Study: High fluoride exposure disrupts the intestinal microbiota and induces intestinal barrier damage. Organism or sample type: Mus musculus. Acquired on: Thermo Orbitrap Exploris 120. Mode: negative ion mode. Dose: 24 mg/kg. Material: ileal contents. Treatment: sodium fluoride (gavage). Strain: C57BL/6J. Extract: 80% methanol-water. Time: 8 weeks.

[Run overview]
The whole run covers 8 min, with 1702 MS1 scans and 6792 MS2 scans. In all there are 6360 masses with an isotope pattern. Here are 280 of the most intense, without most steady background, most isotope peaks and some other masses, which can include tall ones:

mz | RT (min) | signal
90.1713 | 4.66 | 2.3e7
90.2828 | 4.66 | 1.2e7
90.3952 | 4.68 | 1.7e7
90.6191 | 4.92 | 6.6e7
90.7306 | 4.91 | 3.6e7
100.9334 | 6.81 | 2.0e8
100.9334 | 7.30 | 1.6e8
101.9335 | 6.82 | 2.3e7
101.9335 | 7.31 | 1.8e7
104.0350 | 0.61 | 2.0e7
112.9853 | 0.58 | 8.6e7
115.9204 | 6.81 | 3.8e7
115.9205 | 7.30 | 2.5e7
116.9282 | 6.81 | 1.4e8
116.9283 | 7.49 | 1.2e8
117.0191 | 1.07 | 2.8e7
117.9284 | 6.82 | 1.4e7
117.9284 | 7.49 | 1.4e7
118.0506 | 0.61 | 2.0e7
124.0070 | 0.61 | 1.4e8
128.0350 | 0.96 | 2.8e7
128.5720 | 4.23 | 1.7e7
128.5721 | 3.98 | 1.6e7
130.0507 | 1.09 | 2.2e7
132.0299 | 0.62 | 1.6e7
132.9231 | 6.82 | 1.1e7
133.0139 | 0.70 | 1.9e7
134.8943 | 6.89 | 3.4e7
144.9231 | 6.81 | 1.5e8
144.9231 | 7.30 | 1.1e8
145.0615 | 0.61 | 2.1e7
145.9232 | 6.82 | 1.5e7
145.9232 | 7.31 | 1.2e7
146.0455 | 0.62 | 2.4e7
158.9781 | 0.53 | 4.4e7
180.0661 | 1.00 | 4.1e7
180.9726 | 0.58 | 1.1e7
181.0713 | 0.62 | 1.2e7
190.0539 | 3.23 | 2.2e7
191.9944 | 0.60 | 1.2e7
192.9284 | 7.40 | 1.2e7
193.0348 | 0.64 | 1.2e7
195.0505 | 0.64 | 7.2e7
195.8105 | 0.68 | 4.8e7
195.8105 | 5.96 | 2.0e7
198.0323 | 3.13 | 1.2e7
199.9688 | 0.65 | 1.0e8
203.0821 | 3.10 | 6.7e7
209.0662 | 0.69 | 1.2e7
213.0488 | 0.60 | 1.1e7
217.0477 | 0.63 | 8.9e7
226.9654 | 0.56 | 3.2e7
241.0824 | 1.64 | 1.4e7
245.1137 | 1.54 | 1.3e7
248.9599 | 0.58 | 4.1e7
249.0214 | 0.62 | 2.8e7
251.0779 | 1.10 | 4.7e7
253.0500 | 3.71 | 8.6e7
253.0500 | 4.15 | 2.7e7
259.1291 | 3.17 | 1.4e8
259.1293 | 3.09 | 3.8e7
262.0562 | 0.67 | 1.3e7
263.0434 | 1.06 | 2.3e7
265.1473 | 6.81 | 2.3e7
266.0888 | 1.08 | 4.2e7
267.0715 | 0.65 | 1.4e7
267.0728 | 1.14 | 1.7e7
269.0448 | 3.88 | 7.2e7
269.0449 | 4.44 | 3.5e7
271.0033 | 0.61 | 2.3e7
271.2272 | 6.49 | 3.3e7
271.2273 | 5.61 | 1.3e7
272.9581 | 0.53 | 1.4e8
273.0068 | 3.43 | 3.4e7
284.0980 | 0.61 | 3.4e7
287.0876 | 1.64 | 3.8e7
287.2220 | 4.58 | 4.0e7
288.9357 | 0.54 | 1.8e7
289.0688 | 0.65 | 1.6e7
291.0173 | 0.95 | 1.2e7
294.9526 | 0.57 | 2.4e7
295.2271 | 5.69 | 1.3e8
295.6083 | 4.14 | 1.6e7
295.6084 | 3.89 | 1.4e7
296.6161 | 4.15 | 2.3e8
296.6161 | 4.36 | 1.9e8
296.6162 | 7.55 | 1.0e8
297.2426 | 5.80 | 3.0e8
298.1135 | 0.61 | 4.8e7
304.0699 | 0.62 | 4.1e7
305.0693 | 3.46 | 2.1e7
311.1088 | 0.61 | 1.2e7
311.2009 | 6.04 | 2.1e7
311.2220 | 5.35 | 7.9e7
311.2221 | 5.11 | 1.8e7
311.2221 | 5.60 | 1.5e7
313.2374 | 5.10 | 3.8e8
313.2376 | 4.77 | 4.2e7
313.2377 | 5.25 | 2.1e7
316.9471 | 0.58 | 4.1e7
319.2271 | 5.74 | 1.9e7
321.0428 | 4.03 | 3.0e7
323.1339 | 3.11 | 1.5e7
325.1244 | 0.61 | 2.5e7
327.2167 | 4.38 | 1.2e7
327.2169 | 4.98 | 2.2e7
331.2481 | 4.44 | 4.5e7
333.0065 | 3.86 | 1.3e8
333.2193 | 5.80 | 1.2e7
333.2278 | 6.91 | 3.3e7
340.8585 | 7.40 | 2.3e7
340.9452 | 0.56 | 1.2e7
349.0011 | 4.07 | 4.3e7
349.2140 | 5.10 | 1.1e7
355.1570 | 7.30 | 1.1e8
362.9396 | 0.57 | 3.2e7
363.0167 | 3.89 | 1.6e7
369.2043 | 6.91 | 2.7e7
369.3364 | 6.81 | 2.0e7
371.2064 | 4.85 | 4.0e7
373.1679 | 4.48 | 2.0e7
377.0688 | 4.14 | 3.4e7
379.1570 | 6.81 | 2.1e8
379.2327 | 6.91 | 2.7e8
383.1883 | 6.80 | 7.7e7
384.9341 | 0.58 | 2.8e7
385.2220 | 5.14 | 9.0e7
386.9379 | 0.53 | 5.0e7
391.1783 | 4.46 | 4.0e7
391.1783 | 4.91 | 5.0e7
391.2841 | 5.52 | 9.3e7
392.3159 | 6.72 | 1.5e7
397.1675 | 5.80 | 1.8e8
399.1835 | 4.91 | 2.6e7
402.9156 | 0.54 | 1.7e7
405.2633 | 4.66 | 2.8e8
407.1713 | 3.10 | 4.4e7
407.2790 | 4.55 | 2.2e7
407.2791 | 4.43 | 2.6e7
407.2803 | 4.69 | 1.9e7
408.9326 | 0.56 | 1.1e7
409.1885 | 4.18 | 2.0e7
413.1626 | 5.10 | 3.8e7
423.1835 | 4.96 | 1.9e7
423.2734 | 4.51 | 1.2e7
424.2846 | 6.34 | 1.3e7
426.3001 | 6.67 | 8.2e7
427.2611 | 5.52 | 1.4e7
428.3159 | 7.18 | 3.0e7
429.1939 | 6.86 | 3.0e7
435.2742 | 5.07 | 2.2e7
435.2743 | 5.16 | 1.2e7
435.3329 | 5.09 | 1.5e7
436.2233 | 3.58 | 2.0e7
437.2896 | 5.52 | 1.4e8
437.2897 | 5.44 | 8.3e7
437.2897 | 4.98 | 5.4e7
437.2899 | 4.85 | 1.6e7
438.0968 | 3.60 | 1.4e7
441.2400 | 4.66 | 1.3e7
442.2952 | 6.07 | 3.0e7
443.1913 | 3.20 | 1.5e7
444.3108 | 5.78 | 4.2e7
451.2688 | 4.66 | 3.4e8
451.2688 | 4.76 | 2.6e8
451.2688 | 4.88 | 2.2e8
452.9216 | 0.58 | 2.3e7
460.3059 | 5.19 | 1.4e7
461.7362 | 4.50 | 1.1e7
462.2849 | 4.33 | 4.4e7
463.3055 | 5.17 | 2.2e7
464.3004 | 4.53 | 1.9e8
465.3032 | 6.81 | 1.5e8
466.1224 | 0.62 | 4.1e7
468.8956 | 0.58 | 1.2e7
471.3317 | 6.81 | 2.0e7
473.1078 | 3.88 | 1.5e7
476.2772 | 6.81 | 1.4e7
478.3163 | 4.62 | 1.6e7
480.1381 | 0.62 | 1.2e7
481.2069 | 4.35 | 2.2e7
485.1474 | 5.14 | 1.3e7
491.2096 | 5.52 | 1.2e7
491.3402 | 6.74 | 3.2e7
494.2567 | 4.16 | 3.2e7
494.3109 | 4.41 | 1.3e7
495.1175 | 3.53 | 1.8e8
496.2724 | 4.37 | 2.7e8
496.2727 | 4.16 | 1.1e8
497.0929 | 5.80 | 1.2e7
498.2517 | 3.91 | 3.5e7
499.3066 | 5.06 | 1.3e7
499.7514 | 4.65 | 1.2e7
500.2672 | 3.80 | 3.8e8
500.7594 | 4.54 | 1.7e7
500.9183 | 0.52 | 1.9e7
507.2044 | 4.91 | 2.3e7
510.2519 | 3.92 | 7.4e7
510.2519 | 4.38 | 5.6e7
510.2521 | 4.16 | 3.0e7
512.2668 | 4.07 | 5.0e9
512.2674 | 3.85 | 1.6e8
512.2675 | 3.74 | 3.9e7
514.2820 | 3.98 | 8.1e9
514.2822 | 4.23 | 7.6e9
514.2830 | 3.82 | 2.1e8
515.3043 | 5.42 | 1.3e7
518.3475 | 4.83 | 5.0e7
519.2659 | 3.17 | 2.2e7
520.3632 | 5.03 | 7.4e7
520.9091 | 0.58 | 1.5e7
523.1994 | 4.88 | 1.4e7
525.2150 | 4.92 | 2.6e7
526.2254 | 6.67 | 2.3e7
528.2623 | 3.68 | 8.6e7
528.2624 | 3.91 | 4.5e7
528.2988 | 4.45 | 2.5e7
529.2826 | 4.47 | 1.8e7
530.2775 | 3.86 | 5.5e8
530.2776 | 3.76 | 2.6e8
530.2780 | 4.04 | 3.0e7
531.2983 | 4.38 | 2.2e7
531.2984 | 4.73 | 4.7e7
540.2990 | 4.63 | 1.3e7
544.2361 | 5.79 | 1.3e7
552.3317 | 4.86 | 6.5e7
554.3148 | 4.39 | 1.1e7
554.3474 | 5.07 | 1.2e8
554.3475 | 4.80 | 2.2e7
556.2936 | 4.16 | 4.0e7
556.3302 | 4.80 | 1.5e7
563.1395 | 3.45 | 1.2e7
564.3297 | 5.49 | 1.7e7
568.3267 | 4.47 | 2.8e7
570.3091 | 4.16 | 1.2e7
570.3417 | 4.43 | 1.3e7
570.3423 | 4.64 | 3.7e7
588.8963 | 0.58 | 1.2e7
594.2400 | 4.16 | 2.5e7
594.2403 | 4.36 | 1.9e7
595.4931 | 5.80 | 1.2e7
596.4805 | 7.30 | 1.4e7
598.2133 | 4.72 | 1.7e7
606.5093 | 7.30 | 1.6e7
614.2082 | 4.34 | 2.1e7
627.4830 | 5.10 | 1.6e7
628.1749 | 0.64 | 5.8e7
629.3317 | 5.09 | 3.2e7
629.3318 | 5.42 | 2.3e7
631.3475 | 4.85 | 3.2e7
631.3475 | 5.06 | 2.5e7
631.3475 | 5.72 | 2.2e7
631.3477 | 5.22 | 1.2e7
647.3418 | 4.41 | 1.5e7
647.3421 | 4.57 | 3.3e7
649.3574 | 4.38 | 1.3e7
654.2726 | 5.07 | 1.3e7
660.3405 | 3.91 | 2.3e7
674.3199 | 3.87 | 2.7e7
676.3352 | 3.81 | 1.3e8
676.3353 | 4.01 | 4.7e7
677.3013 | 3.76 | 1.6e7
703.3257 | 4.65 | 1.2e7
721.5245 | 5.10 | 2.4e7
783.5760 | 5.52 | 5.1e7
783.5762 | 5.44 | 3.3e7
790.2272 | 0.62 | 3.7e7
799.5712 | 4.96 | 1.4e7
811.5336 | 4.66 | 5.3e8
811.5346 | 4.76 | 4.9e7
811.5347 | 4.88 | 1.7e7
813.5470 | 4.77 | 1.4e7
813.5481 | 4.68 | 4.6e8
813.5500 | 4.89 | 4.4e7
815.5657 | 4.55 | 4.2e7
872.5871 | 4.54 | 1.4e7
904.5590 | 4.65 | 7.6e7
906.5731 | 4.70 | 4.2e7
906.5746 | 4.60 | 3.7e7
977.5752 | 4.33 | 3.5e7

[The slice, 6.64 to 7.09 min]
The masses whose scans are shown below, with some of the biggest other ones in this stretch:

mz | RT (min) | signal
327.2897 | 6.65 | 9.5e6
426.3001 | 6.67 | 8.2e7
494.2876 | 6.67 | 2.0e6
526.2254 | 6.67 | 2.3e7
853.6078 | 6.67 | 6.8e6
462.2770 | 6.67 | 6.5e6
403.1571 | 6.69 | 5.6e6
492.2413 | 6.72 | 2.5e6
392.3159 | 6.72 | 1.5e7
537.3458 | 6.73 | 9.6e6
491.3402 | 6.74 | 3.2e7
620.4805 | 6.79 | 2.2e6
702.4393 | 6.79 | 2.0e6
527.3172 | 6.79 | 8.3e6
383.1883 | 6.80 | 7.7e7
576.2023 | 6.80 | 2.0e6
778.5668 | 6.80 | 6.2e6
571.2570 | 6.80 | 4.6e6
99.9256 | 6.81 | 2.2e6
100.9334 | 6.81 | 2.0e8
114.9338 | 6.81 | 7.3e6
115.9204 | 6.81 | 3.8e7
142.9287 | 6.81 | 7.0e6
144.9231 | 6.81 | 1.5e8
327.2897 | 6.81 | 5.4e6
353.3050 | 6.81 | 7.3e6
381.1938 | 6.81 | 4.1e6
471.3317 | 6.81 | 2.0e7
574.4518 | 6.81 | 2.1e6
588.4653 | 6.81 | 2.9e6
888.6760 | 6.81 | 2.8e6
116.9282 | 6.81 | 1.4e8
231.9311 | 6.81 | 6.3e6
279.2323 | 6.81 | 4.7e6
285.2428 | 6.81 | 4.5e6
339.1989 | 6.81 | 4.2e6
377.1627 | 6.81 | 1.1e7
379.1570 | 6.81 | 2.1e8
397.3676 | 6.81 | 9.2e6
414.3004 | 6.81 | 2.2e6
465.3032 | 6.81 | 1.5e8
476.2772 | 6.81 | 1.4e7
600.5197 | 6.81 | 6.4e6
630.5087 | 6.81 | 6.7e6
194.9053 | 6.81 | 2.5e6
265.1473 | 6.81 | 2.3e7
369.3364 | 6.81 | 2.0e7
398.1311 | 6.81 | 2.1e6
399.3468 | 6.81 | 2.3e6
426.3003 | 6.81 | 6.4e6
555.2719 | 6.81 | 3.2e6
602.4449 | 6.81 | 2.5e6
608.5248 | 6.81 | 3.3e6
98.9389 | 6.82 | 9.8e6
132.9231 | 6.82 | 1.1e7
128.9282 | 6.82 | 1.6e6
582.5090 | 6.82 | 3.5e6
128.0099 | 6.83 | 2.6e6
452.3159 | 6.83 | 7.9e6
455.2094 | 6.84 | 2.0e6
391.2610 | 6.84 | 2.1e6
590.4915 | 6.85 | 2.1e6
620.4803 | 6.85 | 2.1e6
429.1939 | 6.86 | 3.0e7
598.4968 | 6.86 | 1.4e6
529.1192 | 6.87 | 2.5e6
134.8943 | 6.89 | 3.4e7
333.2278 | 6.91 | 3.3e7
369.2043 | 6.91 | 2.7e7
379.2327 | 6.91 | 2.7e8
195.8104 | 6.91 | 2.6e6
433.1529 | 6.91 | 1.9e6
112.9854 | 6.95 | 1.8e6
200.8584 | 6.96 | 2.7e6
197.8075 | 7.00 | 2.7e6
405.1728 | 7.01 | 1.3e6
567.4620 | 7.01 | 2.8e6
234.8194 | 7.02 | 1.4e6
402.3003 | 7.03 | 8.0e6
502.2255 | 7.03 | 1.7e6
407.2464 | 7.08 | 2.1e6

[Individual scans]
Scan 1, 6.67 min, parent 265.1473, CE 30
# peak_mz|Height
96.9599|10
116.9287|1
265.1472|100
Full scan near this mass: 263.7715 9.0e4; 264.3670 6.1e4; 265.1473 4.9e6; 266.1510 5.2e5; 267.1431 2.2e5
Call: Dodecyl sulfate, CCCCCCCCCCCCOS(=O)(=O)O or a close isomer (C12H26O4S, [M-H]-). (p = 0.91). Class: Organic sulfuric acids and derivatives.
Peak formulas, by exact mass: 96.9599 = HO4S- loss of C12H24; 265.1472 = precursor

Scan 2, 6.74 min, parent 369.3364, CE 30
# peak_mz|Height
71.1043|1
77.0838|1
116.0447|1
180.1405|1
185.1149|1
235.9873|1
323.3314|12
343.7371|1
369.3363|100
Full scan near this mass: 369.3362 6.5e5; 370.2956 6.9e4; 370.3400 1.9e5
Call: Ion formula probably C23H45O3-. (p = 0.88).
Peak formulas, by exact mass: 323.3314 = C22H43O- loss of CH2O2; 369.3363 = precursor

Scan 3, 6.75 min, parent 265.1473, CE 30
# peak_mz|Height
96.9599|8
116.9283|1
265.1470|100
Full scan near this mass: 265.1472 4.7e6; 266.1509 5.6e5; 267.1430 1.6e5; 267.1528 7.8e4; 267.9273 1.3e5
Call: Dodecyl sulfate, CCCCCCCCCCCCOS(=O)(=O)O or a close isomer (C12H26O4S, [M-H]-). (p = 0.91). Class: Organic sulfuric acids and derivatives.
Peak formulas, by exact mass: 96.9599 = HO4S- loss of C12H24; 265.1470 = precursor

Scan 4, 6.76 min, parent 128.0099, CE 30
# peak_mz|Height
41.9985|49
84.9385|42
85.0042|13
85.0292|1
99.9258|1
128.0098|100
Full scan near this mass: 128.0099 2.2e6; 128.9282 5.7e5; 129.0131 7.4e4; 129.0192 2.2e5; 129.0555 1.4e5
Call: Ion formula C3H2N3O3-; adduct and structure open. (p = 1.00).
Peak formulas, by exact mass: 41.9985 = CNO- loss of C2H2N2O2; 85.0042 = C2HN2O2- loss of HNCO; 128.0098 = precursor

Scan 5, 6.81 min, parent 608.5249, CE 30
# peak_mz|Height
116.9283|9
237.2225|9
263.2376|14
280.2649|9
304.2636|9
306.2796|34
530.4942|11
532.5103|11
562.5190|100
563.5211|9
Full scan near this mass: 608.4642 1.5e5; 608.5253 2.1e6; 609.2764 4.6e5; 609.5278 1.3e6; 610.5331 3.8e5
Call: Ion formula C37H70NO5-; adduct and structure open. (p = 1.00). Class: Sphingolipids.
Peak formulas, by exact mass: 237.2225 = C16H29O-; 263.2376 = C18H31O-; 280.2649 = C18H34NO-; 304.2636 = C20H34NO-; 306.2796 = C20H36NO-; 530.4942 = C35H64NO2- loss of C2H6O3; 532.5103 = C35H66NO2- loss of C2H4O3; 562.5190 = C36H68NO3- loss of CH2O2

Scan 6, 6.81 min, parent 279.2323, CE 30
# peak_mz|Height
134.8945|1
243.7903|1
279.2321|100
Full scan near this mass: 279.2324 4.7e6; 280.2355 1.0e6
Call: Ion formula C18H31O2-; adduct and structure open. Possibly formed in the source.

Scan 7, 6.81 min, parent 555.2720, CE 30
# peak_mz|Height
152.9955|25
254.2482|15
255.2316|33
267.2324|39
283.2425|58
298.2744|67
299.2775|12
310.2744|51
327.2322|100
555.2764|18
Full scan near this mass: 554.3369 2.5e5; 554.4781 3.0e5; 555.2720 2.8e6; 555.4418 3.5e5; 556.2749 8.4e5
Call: lysophosphatidylglycerol; LPG 22:6; C28H45O9P; [M-H]-.
Peak formulas, by exact mass: 152.9955 = C3H6O5P-; 255.2316 = C16H31O2-; 267.2324 = C17H31O2-; 283.2425 = C21H31-; 327.2322 = C22H31O2-; 555.2764 = precursor

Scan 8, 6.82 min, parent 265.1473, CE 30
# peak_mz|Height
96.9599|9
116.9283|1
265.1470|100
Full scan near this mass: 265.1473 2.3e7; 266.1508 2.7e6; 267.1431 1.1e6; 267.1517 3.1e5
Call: Dodecyl sulfate, CCCCCCCCCCCCOS(=O)(=O)O or a close isomer (C12H26O4S, [M-H]-). (p = 0.91).
Peak formulas, by exact mass: 96.9599 = HO4S- loss of C12H24; 265.1470 = precursor

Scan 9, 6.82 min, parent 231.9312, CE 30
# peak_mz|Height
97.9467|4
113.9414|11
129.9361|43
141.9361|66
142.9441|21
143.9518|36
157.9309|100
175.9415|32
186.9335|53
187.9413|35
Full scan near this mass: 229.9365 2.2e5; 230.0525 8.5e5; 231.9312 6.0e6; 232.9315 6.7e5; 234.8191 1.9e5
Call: Likely inorganic or metal-containing ion. (p = 0.80)

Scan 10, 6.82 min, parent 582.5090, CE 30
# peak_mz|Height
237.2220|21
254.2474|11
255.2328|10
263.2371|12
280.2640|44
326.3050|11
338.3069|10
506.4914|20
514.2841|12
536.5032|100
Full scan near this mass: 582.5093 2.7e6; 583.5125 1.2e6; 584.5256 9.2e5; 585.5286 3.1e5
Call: Ion formula C35H68NO5-; adduct and structure open. (p = 1.00).
Peak formulas, by exact mass: 237.2220 = C16H29O-; 254.2474 = C16H32NO-; 255.2328 = C16H31O2-; 263.2371 = C18H31O-; 280.2640 = C18H34NO-; 326.3050 = C20H40NO2-; 536.5032 = C34H66NO3- loss of CH2O2

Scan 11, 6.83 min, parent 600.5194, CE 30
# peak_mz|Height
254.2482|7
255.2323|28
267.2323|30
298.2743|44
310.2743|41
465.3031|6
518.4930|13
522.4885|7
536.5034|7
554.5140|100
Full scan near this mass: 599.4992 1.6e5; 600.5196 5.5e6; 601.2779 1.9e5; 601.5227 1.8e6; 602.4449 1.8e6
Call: Ion formula C35H70NO6-; adduct and structure open. (p = 1.00). Class: Sphingolipids.
Peak formulas, by exact mass: 254.2482 = C16H32NO-; 255.2323 = C16H31O2-; 267.2323 = C17H31O2-; 298.2743 = C18H36NO2-; 310.2743 = C19H36NO2-; 518.4930 = C34H64NO2-; 522.4885 = C33H64NO3- loss of C2H6O3; 536.5034 = C34H66NO3- loss of CH2O2 + H2O; 554.5140 = C34H68NO4- loss of CH2O2

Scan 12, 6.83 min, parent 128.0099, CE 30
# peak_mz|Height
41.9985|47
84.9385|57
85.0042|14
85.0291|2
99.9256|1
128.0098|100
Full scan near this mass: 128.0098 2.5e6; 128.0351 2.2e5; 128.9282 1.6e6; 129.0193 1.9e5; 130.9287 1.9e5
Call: Ion formula C3H2N3O3-; adduct and structure open. (p = 1.00).
Peak formulas, by exact mass: 41.9985 = CNO- loss of C2H2N2O2; 85.0042 = C2HN2O2- loss of HNCO; 128.0098 = precursor

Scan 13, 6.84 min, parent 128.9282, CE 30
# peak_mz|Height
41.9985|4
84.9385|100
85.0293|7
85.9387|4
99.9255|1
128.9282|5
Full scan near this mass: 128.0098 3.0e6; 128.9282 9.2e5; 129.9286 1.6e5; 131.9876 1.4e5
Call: Likely inorganic or metal-containing ion. (p = 0.80)

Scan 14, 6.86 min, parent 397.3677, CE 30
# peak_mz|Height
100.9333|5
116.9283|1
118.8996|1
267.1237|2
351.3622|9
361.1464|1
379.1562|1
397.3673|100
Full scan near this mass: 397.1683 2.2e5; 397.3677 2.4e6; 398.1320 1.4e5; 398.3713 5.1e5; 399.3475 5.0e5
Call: Ion formula C25H49O3-; adduct and structure open. (p = 1.00). Class: Fatty Acyls.
Peak formulas, by exact mass: 351.3622 = C24H47O- loss of CH2O2; 397.3673 = precursor

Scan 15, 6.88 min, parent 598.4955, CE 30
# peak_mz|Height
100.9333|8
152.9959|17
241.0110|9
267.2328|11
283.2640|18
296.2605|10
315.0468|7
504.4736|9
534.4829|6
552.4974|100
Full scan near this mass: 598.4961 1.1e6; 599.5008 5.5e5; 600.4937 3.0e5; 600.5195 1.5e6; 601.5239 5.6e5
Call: Tentative formulas, best first: C35H69NO4P- 0.24.

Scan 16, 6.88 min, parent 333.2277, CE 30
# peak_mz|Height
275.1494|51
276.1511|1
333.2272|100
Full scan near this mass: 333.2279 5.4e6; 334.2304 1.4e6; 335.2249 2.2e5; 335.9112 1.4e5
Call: Ion formula C17H33O6-; adduct and structure open. A better scan would help confirm this. (p = 0.90).
Peak formulas, by exact mass: 275.1494 = C13H23O6- loss of C4H10; 333.2272 = precursor

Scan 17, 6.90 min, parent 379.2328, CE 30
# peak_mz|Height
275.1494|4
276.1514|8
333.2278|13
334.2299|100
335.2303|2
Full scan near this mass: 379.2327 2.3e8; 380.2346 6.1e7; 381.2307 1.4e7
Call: Appears at about the same time as scan 16, and together they fit one molecule, C17H34O6, as [M-H]- there and [M+HCOO]- here. The ion is then C18H35O8-.

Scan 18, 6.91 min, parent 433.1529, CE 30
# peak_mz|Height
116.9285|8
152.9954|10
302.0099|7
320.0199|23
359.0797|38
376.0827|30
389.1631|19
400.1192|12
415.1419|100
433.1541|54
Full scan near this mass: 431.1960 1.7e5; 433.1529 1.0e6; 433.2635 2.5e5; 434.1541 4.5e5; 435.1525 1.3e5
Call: Losses from the precursor: H2O to 415.1419, CO2 to 389.1631. Tentative formulas, best first: C21H26N2O6P- 0.52; C19H29O9S- 0.33. Top candidate: [M-H]- of C21H27N2O6P. If C21H26N2O6P-: assigned product ions: 415.1419 C21H24N2O5P-, 389.1631 C20H26N2O4P-, 359.0797 C17H16N2O5P-, 152.9954 C3H6O5P-.

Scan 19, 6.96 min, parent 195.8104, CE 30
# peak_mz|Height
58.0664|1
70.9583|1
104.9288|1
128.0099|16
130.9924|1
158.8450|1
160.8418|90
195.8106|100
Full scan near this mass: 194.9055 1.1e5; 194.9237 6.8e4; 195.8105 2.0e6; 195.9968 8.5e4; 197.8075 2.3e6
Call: Likely inorganic or metal-containing ion. A better scan would help confirm this. (p = 0.78)

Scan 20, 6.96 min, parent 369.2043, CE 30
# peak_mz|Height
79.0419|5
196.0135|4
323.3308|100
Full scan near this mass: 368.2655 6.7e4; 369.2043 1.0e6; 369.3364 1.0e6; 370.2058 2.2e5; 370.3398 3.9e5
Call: Elutes with scan 16, and the two masses fit one molecule, C17H34O6, as [M-H]- there and [M+Cl]- here. So this ion is probably C17H34ClO6-.

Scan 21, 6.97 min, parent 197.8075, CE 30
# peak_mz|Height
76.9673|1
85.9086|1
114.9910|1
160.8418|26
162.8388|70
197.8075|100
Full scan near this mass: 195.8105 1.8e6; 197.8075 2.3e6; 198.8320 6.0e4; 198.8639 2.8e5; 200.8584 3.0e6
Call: Likely inorganic or metal-containing ion. (p = 0.65)

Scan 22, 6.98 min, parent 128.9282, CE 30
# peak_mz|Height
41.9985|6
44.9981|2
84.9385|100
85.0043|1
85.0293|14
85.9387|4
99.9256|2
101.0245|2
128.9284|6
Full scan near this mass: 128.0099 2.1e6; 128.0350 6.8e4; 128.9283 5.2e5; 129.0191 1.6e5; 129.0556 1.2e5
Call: Likely inorganic or metal-containing ion. (p = 0.80)

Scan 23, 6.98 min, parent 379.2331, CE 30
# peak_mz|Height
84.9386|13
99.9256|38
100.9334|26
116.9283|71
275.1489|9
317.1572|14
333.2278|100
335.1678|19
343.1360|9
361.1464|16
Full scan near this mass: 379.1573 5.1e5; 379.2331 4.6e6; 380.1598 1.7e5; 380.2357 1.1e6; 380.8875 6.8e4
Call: Comes out with scan 16, and together they fit one molecule, C17H34O6, as [M-H]- there and [M+HCOO]- here. That would make the ion C18H35O8-.

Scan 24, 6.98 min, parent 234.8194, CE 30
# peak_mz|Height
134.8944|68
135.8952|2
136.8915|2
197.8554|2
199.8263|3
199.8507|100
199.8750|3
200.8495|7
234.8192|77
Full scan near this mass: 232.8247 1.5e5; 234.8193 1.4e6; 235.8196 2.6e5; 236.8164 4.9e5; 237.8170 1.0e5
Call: Likely inorganic or metal-containing ion. (p = 0.80)

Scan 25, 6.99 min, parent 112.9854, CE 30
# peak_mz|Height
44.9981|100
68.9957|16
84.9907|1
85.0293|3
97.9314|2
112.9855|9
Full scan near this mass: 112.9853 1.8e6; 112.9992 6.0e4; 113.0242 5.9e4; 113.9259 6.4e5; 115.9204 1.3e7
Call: Ion formula probably C2F3O2-. Much of the strong signal is not assigned to this ion.

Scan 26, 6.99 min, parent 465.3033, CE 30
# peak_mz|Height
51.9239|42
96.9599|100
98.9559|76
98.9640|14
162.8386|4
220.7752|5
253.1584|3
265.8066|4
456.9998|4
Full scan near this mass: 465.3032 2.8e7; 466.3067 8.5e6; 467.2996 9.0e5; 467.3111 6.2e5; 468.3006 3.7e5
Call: [M-H]- of C27H46O4S; a weak lead is cholesterol sulfate, CC(C)CCCC(C)C1CCC2C3CC=C4CC(OS(=O)(=O)O)CCC4(C)C3CCC12C or something close to it. Much of the strong signal is not assigned to this ion.

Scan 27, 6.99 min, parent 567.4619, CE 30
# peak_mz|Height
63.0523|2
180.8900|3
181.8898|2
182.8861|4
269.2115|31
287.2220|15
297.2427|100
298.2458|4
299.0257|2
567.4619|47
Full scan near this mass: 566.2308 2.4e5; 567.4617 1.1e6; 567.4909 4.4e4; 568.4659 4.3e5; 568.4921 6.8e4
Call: Ion formula C34H63O6-; adduct and structure open. (p = 0.99).
Peak formulas, by exact mass: 269.2115 = C16H29O3-; 287.2220 = C16H31O4-; 297.2427 = C18H33O3-; 567.4619 = precursor

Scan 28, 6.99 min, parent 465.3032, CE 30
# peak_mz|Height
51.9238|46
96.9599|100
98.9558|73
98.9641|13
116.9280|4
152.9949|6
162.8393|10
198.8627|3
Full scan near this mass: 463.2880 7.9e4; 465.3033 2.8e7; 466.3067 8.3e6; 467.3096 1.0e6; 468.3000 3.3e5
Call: Likely cholesterol sulfate, CC(C)CCCC(C)C1CCC2C3CC=C4CC(OS(=O)(=O)O)CCC4(C)C3CCC12C or a close isomer (C27H46O4S, [M-H]-). Much of the strong signal is not assigned to this ion.

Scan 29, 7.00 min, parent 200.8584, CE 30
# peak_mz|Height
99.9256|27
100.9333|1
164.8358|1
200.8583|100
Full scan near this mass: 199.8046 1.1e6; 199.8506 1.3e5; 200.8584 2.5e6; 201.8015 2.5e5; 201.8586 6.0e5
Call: Likely inorganic or metal-containing ion. A better scan would help confirm this. (p = 0.72)

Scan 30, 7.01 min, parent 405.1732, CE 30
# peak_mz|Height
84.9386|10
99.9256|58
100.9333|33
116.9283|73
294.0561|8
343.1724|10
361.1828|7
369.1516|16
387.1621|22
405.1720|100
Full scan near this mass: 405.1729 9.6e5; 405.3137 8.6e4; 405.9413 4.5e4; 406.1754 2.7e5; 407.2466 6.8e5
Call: Losses from the precursor: H2O to 387.1621, 2 H2O to 369.1516.

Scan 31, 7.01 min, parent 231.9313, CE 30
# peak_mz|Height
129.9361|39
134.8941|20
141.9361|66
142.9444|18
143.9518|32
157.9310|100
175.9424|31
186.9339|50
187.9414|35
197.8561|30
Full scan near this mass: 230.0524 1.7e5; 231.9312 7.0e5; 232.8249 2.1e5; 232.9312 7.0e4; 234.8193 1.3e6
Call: Likely inorganic or metal-containing ion. (p = 0.80)

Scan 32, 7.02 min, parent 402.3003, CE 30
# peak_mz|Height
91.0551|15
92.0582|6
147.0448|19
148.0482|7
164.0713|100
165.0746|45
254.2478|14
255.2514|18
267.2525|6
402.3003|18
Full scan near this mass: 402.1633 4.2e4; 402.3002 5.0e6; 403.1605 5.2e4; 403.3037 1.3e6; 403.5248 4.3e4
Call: Ion formula probably C25H40NO3-. This spectrum alone may not be enough to confirm it. (p = 0.76).
Peak formulas, by exact mass: 91.0551 = C7H7-; 147.0448 = C9H7O2-; 164.0713 = C9H10NO2-; 254.2478 = C16H32NO- loss of C9H8O2; 402.3003 = precursor

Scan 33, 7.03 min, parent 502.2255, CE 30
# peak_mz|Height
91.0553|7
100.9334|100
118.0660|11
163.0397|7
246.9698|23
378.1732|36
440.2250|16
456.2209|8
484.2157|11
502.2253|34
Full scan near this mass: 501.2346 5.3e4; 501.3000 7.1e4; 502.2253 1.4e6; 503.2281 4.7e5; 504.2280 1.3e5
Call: Losses from the precursor: H2O to 484.2157. Fragments with one fitting formula: 118.0660 C8H8N-, 91.0553 C7H7-.

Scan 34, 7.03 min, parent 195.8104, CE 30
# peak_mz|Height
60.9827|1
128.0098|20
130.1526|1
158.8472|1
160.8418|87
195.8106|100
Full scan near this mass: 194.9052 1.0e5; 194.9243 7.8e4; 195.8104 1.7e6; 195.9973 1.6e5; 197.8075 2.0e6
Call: Likely inorganic or metal-containing ion. A better scan would help confirm this. (p = 0.78)

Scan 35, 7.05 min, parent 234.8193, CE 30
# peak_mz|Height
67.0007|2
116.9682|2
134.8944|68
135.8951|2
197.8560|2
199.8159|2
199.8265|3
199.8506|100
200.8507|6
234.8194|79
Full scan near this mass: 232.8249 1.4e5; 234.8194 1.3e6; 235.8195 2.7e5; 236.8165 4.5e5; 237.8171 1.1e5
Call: Likely inorganic or metal-containing ion. (p = 0.80)

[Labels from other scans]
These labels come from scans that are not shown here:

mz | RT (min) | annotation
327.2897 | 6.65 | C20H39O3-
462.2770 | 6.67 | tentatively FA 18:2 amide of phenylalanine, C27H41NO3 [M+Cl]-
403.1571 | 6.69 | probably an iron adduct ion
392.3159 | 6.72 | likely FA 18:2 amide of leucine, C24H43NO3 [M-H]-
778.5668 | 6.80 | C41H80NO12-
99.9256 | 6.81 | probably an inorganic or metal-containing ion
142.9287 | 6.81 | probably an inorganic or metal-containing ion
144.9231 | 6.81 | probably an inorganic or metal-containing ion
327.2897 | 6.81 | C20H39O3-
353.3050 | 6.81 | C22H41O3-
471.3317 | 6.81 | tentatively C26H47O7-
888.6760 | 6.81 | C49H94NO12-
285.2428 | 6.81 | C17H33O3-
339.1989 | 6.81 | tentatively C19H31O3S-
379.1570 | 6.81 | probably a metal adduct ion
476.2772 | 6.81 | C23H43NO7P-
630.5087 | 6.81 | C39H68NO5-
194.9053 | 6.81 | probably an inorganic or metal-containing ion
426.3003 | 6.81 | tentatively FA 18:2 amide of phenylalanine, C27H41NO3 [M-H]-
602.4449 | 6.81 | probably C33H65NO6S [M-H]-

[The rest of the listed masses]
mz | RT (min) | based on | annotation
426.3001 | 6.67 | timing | probably [M-H]- of the molecule that gives 462.2770 (tentatively FA 18:2 amide of phenylalanine)
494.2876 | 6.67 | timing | probably [M-H+HCOONa]- of the molecule that gives 462.2770 (tentatively FA 18:2 amide of phenylalanine)
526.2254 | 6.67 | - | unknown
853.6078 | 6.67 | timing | probably [2M-H]- of the molecule that gives 462.2770 (tentatively FA 18:2 amide of phenylalanine)
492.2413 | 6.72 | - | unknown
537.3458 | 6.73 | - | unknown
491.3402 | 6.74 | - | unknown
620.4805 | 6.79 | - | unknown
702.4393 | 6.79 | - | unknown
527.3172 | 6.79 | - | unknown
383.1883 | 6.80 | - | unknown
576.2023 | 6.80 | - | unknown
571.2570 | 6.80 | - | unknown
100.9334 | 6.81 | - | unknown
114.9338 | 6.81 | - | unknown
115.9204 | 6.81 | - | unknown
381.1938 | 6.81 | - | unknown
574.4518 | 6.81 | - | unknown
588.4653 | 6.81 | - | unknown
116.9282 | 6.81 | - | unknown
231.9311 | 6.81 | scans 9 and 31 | probably an inorganic or metal-containing ion
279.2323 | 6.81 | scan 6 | probably C18H31O2-
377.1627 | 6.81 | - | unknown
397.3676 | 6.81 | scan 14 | C25H49O3-
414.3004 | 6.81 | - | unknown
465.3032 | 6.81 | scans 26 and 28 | likely cholesterol sulfate or an isomer, C27H46O4S [M-H]- (the spectrum may be mixed)
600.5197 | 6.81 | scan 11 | C35H70NO6-
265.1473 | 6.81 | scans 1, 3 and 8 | Dodecyl sulfate or an isomer, C12H26O4S [M-H]-, usually a lab contaminant
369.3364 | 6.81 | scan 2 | tentatively C23H45O3-
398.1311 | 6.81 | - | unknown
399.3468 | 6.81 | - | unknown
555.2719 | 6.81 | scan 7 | LPG 22:6, C28H45O9P [M-H]-
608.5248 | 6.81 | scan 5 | C37H70NO5-
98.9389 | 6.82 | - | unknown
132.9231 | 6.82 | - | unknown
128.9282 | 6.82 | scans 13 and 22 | probably an inorganic or metal-containing ion
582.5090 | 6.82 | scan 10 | C35H68NO5-
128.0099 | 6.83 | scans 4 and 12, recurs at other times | C3H2N3O3- (perhaps background, or a peak's tail)
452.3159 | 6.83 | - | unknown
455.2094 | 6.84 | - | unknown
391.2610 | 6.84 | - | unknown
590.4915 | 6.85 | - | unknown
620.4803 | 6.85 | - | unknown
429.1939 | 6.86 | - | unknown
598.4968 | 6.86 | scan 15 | unknown
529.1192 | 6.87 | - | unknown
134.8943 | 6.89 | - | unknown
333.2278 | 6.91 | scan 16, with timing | probably [M-H]- of the molecule that gives 379.2327 (tentatively C17H34O6)
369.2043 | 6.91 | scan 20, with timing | probably [M+Cl]- of the molecule that gives 379.2327 (tentatively C17H34O6)
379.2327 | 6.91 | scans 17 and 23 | tentatively C18H35O8- (the spectrum may be mixed), which with 333.2278 and 369.2043 fits [M+HCOO]- of C17H34O6
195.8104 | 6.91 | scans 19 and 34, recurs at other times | probably an inorganic or metal-containing ion (perhaps background, or a peak's tail)
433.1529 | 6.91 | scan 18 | unknown
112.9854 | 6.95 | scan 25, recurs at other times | tentatively C2F3O2- (the spectrum may be mixed) (perhaps background, or a peak's tail)
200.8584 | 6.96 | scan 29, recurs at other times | probably an inorganic or metal-containing ion (perhaps background, or a peak's tail)
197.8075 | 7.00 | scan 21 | probably an inorganic or metal-containing ion
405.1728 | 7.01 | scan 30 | unknown
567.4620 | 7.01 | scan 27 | C34H63O6-
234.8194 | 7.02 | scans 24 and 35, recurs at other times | probably an inorganic or metal-containing ion (perhaps background, or a peak's tail)
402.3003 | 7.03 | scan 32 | tentatively C25H40NO3-
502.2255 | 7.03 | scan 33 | unknown
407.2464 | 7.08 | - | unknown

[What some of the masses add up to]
- At 6.67 min, 4 masses probably come from one molecule, tentatively FA 18:2 amide of phenylalanine (C27H41NO3): 462.2770 [M+Cl]-, 426.3001 [M-H]-, 494.2876 [M-H+HCOONa]- and 853.6078 [2M-H]-.
- At 6.91 min, 3 masses probably come from one molecule, C17H34O6: 379.2327 [M+HCOO]-, 333.2278 [M-H]- and 369.2043 [M+Cl]-.